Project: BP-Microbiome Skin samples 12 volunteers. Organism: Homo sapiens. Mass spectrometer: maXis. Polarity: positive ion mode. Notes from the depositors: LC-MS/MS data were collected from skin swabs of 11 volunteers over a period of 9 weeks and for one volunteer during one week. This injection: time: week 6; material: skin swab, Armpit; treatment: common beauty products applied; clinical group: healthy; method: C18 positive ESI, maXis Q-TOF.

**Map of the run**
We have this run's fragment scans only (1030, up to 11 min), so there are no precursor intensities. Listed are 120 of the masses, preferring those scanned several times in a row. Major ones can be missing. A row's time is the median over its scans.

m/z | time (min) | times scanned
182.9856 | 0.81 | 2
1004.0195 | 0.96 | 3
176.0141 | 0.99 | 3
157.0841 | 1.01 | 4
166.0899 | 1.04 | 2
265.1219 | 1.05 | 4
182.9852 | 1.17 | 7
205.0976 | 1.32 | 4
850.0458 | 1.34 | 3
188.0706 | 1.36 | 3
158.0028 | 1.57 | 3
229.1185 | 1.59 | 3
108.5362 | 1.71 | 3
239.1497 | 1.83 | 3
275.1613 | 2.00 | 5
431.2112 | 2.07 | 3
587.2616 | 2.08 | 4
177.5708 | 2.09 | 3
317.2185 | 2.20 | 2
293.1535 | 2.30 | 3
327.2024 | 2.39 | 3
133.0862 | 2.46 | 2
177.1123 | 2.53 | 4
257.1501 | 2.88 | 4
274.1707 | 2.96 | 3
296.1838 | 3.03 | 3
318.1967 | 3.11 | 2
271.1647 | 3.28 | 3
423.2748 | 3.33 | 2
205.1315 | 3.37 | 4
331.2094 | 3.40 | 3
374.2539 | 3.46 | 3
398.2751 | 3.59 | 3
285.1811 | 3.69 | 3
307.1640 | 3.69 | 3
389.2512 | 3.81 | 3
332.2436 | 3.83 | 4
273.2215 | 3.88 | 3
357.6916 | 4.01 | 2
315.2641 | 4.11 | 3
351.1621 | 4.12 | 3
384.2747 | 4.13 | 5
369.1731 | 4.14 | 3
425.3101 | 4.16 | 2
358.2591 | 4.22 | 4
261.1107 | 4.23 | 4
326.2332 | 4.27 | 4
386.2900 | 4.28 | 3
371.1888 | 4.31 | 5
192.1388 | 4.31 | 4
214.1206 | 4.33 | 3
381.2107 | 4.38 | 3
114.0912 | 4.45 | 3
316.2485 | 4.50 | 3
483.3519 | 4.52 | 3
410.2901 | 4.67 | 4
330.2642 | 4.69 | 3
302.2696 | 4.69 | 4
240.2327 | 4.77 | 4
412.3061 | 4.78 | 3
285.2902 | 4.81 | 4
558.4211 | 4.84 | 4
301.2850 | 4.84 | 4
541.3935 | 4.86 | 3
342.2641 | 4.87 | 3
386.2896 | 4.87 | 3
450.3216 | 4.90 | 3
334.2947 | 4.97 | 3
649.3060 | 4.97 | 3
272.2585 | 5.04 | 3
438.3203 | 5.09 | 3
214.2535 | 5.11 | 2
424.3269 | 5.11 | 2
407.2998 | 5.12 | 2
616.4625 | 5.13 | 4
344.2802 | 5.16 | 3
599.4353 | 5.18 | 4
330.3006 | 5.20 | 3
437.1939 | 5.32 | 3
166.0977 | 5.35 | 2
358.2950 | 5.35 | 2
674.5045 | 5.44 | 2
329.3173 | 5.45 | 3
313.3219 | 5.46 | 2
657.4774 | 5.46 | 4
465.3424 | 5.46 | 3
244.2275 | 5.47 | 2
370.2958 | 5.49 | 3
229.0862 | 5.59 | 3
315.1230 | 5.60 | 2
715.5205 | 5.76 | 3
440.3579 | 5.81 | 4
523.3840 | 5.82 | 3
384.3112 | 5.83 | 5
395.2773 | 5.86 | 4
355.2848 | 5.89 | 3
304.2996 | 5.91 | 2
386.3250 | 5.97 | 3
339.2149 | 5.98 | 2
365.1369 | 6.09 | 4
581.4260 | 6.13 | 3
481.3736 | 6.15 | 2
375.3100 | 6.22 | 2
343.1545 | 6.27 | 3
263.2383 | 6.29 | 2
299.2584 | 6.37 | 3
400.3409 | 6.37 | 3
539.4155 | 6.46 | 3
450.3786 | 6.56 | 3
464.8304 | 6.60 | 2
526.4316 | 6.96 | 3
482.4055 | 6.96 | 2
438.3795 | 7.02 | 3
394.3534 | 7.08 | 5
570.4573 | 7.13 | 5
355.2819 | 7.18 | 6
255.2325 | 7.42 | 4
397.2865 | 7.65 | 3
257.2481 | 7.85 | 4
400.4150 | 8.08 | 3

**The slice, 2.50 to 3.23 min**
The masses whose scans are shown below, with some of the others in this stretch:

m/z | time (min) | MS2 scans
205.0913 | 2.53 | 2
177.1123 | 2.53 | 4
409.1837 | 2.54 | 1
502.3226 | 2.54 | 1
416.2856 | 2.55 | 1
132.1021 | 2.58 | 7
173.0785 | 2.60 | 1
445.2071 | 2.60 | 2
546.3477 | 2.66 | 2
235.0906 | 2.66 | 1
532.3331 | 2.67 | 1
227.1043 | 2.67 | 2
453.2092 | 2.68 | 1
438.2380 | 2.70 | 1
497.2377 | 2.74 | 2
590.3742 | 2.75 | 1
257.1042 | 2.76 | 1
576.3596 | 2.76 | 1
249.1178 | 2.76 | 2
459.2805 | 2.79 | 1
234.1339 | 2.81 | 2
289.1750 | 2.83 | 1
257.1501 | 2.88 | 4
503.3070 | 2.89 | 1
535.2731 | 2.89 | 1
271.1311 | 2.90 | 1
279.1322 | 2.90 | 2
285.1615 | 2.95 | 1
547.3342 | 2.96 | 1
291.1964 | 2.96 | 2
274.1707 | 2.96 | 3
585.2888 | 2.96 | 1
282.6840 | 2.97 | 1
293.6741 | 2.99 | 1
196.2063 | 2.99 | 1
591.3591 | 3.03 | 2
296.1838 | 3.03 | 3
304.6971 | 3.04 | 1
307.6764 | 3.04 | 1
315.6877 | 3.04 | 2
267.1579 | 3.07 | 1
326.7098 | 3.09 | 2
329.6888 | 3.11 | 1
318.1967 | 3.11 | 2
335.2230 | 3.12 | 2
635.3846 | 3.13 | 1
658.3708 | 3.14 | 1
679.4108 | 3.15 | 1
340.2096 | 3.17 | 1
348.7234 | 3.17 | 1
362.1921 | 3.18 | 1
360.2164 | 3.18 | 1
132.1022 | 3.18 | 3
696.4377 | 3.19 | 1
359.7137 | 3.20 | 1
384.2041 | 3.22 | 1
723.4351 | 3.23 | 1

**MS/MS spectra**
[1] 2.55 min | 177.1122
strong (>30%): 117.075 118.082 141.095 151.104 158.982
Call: Ion formula probably C8H17O4+. Some main peaks are unassigned, so the spectrum may be mixed.

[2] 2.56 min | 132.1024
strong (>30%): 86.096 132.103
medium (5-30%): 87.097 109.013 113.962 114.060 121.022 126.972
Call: [M+H]+ of C6H13NO2; a weak lead is Leucine, CC(C)CC(N)C(=O)O or something close to it. Class: Carboxylic acids and derivatives. A better scan would help confirm this.
Annotated peaks: m/z 86.096 C5H12N+ (loss of CH2O2); m/z 132.103 precursor

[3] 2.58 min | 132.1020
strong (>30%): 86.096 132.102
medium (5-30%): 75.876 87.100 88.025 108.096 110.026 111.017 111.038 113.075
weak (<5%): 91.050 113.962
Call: [M+H]+ of C6H13NO2; a weak lead is Leucine, CC(C)CC(N)C(=O)O or something close to it. A better scan would help confirm this.
Annotated peaks: m/z 86.096 C5H12N+ (loss of CH2O2); m/z 132.102 precursor

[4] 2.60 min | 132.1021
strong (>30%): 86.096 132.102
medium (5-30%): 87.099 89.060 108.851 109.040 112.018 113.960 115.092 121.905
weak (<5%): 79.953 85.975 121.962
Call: [M+H]+ of C6H13NO2; a weak lead is Leucine, CC(C)CC(N)C(=O)O or something close to it. Class: Carboxylic acids and derivatives. A better scan would help confirm this.
Annotated peaks: m/z 86.096 C5H12N+ (loss of CH2O2); m/z 89.060 C4H9O2+ (loss of C2H5N); m/z 132.102 precursor

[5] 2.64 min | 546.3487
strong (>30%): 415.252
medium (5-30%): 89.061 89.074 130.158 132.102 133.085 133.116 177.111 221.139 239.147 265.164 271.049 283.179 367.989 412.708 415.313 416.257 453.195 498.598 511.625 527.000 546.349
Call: Ion formula probably C24H52NO12+.
Annotated peaks: m/z 89.061 C4H9O2+; m/z 130.158 C8H20N+; m/z 132.102 C6H14NO2+; m/z 133.085 C6H13O3+; m/z 177.111 C8H17O4+; m/z 221.139 C10H21O5+; m/z 239.147 C10H23O6+; m/z 265.164 C12H25O6+; m/z 415.252 C18H39O10+; m/z 546.349 precursor
Ranked candidates for C24H51NO12 [M+H]+: NCCOCCOCCOCCOCCOCCOCCOCCOCCOCCOCCOCCO, p=38%; none of these, p=62%

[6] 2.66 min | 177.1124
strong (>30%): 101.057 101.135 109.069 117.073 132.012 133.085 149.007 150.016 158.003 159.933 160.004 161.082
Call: Ion formula probably C8H17O4+. May be an in-source fragment. Some main peaks are unassigned, so the spectrum may be mixed.

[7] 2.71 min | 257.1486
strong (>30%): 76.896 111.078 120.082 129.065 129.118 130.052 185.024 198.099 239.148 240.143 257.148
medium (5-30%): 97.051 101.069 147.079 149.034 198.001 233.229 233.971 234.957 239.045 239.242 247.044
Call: Composition C12H21N2O4+; not identified further. A better scan would help confirm this.

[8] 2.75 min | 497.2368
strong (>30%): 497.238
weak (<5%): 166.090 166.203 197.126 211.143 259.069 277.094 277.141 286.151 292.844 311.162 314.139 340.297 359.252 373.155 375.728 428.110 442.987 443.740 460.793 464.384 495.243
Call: Ion formula probably C20H42KO11+. This ion alone may not settle the call.

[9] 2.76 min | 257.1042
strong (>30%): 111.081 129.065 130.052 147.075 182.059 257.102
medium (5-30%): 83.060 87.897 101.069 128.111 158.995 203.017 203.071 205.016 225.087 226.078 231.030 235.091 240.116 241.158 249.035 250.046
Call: Neutral losses: 3 H2O to 203.071.

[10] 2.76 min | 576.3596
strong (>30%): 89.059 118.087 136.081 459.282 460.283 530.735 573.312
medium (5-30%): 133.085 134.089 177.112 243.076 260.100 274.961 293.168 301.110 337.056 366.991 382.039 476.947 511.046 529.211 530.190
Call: Fragments with one fitting formula: 118.087 C5H12NO2+, 89.059 C4H9O2+.

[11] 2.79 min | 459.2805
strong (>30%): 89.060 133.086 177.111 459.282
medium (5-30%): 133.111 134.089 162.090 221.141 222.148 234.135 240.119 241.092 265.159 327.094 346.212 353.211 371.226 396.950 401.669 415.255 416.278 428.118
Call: Likely decaethylene glycol, OCCOCCOCCOCCOCCOCCOCCOCCOCCOCCO (C20H42O11, [M+H]+).
Annotated peaks: m/z 89.060 C4H9O2+ from *CCOCCO; m/z 133.086 C6H13O3+ from *CCOCCOCCO; m/z 177.111 C8H17O4+ from *CCOCCOCCOCCO; m/z 241.092 C8H17O8+; m/z 371.226 C16H35O9+ from *OCCOCCOCCOCCOCCOCCOCCOCCO; m/z 415.255 C18H39O10+ (loss of C2H4O); m/z 459.282 precursor
Ranked candidates for C20H42O11 [M+H]+: decaethylene glycol, OCCOCCOCCOCCOCCOCCOCCOCCOCCOCCO, p=83%; none of these, p=17%

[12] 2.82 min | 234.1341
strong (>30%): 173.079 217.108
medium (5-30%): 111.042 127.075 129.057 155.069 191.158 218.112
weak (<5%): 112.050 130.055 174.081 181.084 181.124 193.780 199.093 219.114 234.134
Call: Tentatively Lactone G (AA-DEG), O=C1CCCCC(=O)OCCOCCO1 (C10H16O5, [M+NH4]+). A better scan would help confirm this.
Annotated peaks: m/z 127.075 C7H11O2+; m/z 155.069 C8H11O3+; m/z 173.079 C8H13O4+ (loss of C2H7NO); m/z 217.108 C10H17O5+ (loss of NH3); m/z 234.134 precursor
Ranked candidates for C10H16O5 [M+NH4]+: Lactone G (AA-DEG), O=C1CCCCC(=O)OCCOCCO1, p=60%; 6-(2-ethenoxyethoxy)-6-oxohexanoic acid, C=COCCOC(=O)CCCCC(=O)O, p=3%; none of these, p=37%

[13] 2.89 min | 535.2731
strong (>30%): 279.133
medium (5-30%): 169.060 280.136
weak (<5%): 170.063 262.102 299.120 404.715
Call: Ion formula probably C24H40N4NaO8+.
Annotated peaks: m/z 169.060 C7H9N2O3+

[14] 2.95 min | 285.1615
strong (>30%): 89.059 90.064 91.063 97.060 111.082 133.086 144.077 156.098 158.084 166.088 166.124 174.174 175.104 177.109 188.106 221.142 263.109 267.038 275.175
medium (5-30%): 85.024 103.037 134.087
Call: Fragments with one fitting formula: 166.124 C10H16NO+, 111.082 C7H11O+, 89.059 C4H9O2+.

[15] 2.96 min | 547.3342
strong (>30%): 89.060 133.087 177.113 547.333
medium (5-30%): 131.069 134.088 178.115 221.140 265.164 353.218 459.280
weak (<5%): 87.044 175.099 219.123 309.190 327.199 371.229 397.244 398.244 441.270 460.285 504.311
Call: Likely dodecaethylene glycol, OCCOCCOCCOCCOCCOCCOCCOCCOCCOCCOCCOCCO (C24H50O13, [M+H]+).
Annotated peaks: m/z 87.044 C4H7O2+; m/z 89.060 C4H9O2+ from *CCOCCO; m/z 131.069 C6H11O3+; m/z 133.087 C6H13O3+ from *CCOCCOCCO; m/z 177.113 C8H17O4+ from *CCOCCOCCOCCO; m/z 219.123 C10H19O5+; m/z 221.140 C10H21O5+ from *CCOCCOCCOCCOCCO; m/z 265.164 C12H25O6+ from *CCOCCOCCOCCOCCOCCO; m/z 309.190 C14H29O7+ from *CCOCCOCCOCCOCCOCCOCCO; m/z 327.199 C14H31O8+ from *OCCOCCOCCOCCOCCOCCOCCO; m/z 353.218 C16H33O8+ from *CCOCCOCCOCCOCCOCCOCCOCCO; m/z 371.229 C16H35O9+ from *OCCOCCOCCOCCOCCOCCOCCOCCO; m/z 397.244 C18H37O9+ from *CCOCCOCCOCCOCCOCCOCCOCCOCCO; m/z 441.270 C20H41O10+ from *CCOCCOCCOCCOCCOCCOCCOCCOCCOCCO; m/z 459.280 C20H43O11+ from *OCCOCCOCCOCCOCCOCCOCCOCCOCCOCCO; m/z 547.333 precursor
Ranked candidates for C24H50O13 [M+H]+: dodecaethylene glycol, OCCOCCOCCOCCOCCOCCOCCOCCOCCOCCOCCOCCO, p=70%; none of these, p=30%

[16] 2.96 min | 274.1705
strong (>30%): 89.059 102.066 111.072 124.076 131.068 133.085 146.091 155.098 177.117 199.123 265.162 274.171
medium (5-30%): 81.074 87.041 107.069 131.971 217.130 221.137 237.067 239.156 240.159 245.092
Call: Fragments with one fitting formula: 107.069 C4H11O3+, 89.059 C4H9O2+.

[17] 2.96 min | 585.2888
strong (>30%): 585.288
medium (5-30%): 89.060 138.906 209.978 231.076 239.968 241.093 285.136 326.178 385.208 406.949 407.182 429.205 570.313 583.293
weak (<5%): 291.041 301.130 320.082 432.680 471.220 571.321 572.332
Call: Appears at about the same time as scan 15, and together they fit one molecule, C24H50O13, as [M+H]+ there and [M+K]+ here. So this ion is probably C24H50KO13+.

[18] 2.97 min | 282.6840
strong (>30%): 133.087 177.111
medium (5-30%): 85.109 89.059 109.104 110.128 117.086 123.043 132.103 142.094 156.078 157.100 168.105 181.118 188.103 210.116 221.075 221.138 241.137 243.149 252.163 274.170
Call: Not annotated.

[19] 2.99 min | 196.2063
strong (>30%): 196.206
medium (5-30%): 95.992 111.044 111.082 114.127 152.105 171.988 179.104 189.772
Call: Likely N,N-Dicyclohexylmethylamine, CN(C1CCCCC1)C1CCCCC1 (C13H25N, [M+H]+).

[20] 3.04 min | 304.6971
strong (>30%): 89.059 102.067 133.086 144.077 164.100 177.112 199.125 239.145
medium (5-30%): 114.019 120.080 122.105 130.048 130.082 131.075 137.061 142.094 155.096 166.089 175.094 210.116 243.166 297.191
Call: Fragments with one fitting formula: 89.059 C4H9O2+.

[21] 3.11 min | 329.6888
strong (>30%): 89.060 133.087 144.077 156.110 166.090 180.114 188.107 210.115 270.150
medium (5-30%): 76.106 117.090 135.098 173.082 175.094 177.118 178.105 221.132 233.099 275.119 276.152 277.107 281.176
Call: Fragments with one fitting formula: 89.060 C4H9O2+.

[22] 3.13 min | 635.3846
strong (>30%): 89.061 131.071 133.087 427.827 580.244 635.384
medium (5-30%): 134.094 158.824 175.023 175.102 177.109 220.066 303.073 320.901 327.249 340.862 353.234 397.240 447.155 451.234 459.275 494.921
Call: Likely HO-PEG14-OH, OCCOCCOCCOCCOCCOCCOCCOCCOCCOCCOCCOCCOCCOCCO (C28H58O15, [M+H]+). Some main peaks are unassigned, so the spectrum may be mixed.

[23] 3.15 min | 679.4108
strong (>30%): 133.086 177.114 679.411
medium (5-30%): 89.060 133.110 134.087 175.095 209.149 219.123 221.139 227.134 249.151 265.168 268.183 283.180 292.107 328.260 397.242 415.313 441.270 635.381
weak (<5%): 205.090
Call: Likely HO-PEG15-OH, OCCOCCOCCOCCOCCOCCOCCOCCOCCOCCOCCOCCOCCOCCOCCO (C30H62O16, [M+H]+).

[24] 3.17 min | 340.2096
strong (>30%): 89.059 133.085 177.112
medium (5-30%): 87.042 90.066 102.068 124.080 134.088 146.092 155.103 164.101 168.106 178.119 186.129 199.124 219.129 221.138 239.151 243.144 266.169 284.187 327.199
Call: Fragments with one fitting formula: 89.059 C4H9O2+. Candidate ion formulas, none certain: C18H30NO5+ 0.09.

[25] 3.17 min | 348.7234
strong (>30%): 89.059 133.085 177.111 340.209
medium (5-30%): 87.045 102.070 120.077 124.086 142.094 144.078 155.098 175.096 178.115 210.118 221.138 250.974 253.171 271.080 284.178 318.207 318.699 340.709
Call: Fragments with one fitting formula: 89.059 C4H9O2+, 87.045 C4H7O2+.

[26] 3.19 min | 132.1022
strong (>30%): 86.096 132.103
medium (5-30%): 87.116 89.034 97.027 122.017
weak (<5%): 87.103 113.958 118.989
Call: [M+H]+ of C6H13NO2; a weak lead is Leucine, CC(C)CC(N)C(=O)O or something close to it. A better scan would help confirm this.
Annotated peaks: m/z 86.096 C5H12N+ (loss of CH2O2); m/z 132.103 precursor

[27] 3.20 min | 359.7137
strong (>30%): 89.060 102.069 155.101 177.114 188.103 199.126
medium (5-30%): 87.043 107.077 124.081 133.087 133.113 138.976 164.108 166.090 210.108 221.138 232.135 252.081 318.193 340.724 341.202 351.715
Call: Fragments with one fitting formula: 89.060 C4H9O2+, 87.043 C4H7O2+.

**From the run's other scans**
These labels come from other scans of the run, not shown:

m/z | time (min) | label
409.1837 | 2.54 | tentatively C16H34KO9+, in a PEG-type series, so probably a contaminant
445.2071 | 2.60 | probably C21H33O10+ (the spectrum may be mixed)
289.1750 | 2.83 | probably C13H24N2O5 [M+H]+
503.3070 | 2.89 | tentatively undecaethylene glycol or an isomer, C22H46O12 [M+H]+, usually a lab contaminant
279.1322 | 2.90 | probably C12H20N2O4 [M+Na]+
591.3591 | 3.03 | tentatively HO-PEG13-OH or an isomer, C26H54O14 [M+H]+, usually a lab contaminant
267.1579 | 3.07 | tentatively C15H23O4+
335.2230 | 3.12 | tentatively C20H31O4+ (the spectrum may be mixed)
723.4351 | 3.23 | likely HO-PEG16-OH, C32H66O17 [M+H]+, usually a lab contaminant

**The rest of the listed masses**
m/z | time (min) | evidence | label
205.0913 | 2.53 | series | likely an ethoxylated polymer, one of a series with steps of C2H4O
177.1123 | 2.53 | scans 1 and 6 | tentatively C8H17O4+ (the spectrum may be mixed)
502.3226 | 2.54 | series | likely an ethoxylated polymer, one of a series with steps of C2H4O
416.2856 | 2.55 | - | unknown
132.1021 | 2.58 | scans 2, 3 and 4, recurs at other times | tentatively Leucine or an isomer, C6H13NO2 [M+H]+ (perhaps background, or a peak's tail)
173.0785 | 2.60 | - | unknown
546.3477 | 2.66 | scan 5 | tentatively C24H52NO12+, in a PEG-type series, so probably a contaminant
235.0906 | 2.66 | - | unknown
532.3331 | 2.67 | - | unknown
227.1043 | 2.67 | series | likely an ethoxylated polymer, one of a series with steps of C2H4O
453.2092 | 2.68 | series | likely an ethoxylated polymer, one of a series with steps of C2H4O
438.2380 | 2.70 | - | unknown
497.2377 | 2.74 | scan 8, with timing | probably [M+K]+ of the molecule that gives 459.2805 (likely decaethylene glycol), usually a lab contaminant
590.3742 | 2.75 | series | likely an ethoxylated polymer, one of a series with steps of C2H4O
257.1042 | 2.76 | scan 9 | unknown
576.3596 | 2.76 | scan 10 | unknown
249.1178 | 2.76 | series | likely an ethoxylated polymer, one of a series with steps of C2H4O
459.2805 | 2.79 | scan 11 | likely decaethylene glycol, C20H42O11 [M+H]+, usually a lab contaminant
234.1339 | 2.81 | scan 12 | tentatively Lactone G (AA-DEG), C10H16O5 [M+NH4]+, usually a lab contaminant
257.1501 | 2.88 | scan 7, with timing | probably [M+H]+ of the molecule that gives 279.1322 (C12H20N2O4)
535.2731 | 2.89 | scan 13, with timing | probably [2M+Na]+ of the molecule that gives 279.1322 (C12H20N2O4)
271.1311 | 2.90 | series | likely an ethoxylated polymer, one of a series with steps of C2H4O
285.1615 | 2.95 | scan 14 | unknown
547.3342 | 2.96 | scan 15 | likely dodecaethylene glycol, C24H50O13 [M+H]+, usually a lab contaminant
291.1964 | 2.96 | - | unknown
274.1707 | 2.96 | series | likely an ethoxylated polymer, one of a series with steps of C2H4O
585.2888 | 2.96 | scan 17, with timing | probably [M+K]+ of the molecule that gives 547.3342 (likely dodecaethylene glycol), usually a lab contaminant
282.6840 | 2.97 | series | likely an ethoxylated polymer, one of a series with steps of C2H4O
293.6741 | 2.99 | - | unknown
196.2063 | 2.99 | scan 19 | likely N,N-Dicyclohexylmethylamine, C13H25N [M+H]+, usually a lab contaminant
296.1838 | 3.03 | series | likely an ethoxylated polymer, one of a series with steps of C2H4O
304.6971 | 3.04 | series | likely an ethoxylated polymer, one of a series with steps of C2H4O
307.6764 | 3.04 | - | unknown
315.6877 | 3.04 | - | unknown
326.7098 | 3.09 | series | likely an ethoxylated polymer, one of a series with steps of C2H4O
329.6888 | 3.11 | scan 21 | unknown
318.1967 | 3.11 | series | likely an ethoxylated polymer, one of a series with steps of C2H4O
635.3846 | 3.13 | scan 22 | likely HO-PEG14-OH, C28H58O15 [M+H]+ (the spectrum may be mixed), usually a lab contaminant
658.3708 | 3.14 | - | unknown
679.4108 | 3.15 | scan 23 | likely HO-PEG15-OH, C30H62O16 [M+H]+, usually a lab contaminant
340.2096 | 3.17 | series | likely an ethoxylated polymer, one of a series with steps of C2H4O
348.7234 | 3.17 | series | likely an ethoxylated polymer, one of a series with steps of C2H4O
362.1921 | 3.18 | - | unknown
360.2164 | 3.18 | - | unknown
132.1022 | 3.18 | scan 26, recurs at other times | tentatively Leucine or an isomer, C6H13NO2 [M+H]+ (perhaps background, or a peak's tail)
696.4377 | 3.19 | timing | probably [M+NH4]+ of the molecule that gives 679.4108 (likely HO-PEG15-OH), usually a lab contaminant
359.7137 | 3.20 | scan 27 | unknown
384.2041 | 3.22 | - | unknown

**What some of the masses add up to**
- At 2.79 min, 2 masses probably come from one molecule, likely decaethylene glycol (C20H42O11), usually a lab contaminant: 459.2805 [M+H]+ and 497.2377 [M+K]+.
- At 2.90 min, 3 masses probably come from one molecule, C12H20N2O4: 279.1322 [M+Na]+, 257.1501 [M+H]+ and 535.2731 [2M+Na]+.
- At 2.96 min, 2 masses probably come from one molecule, likely dodecaethylene glycol (C24H50O13), usually a lab contaminant: 547.3342 [M+H]+ and 585.2888 [M+K]+.
- At 3.15 min, 2 masses probably come from one molecule, likely HO-PEG15-OH (C30H62O16), usually a lab contaminant: 679.4108 [M+H]+ and 696.4377 [M+NH4]+.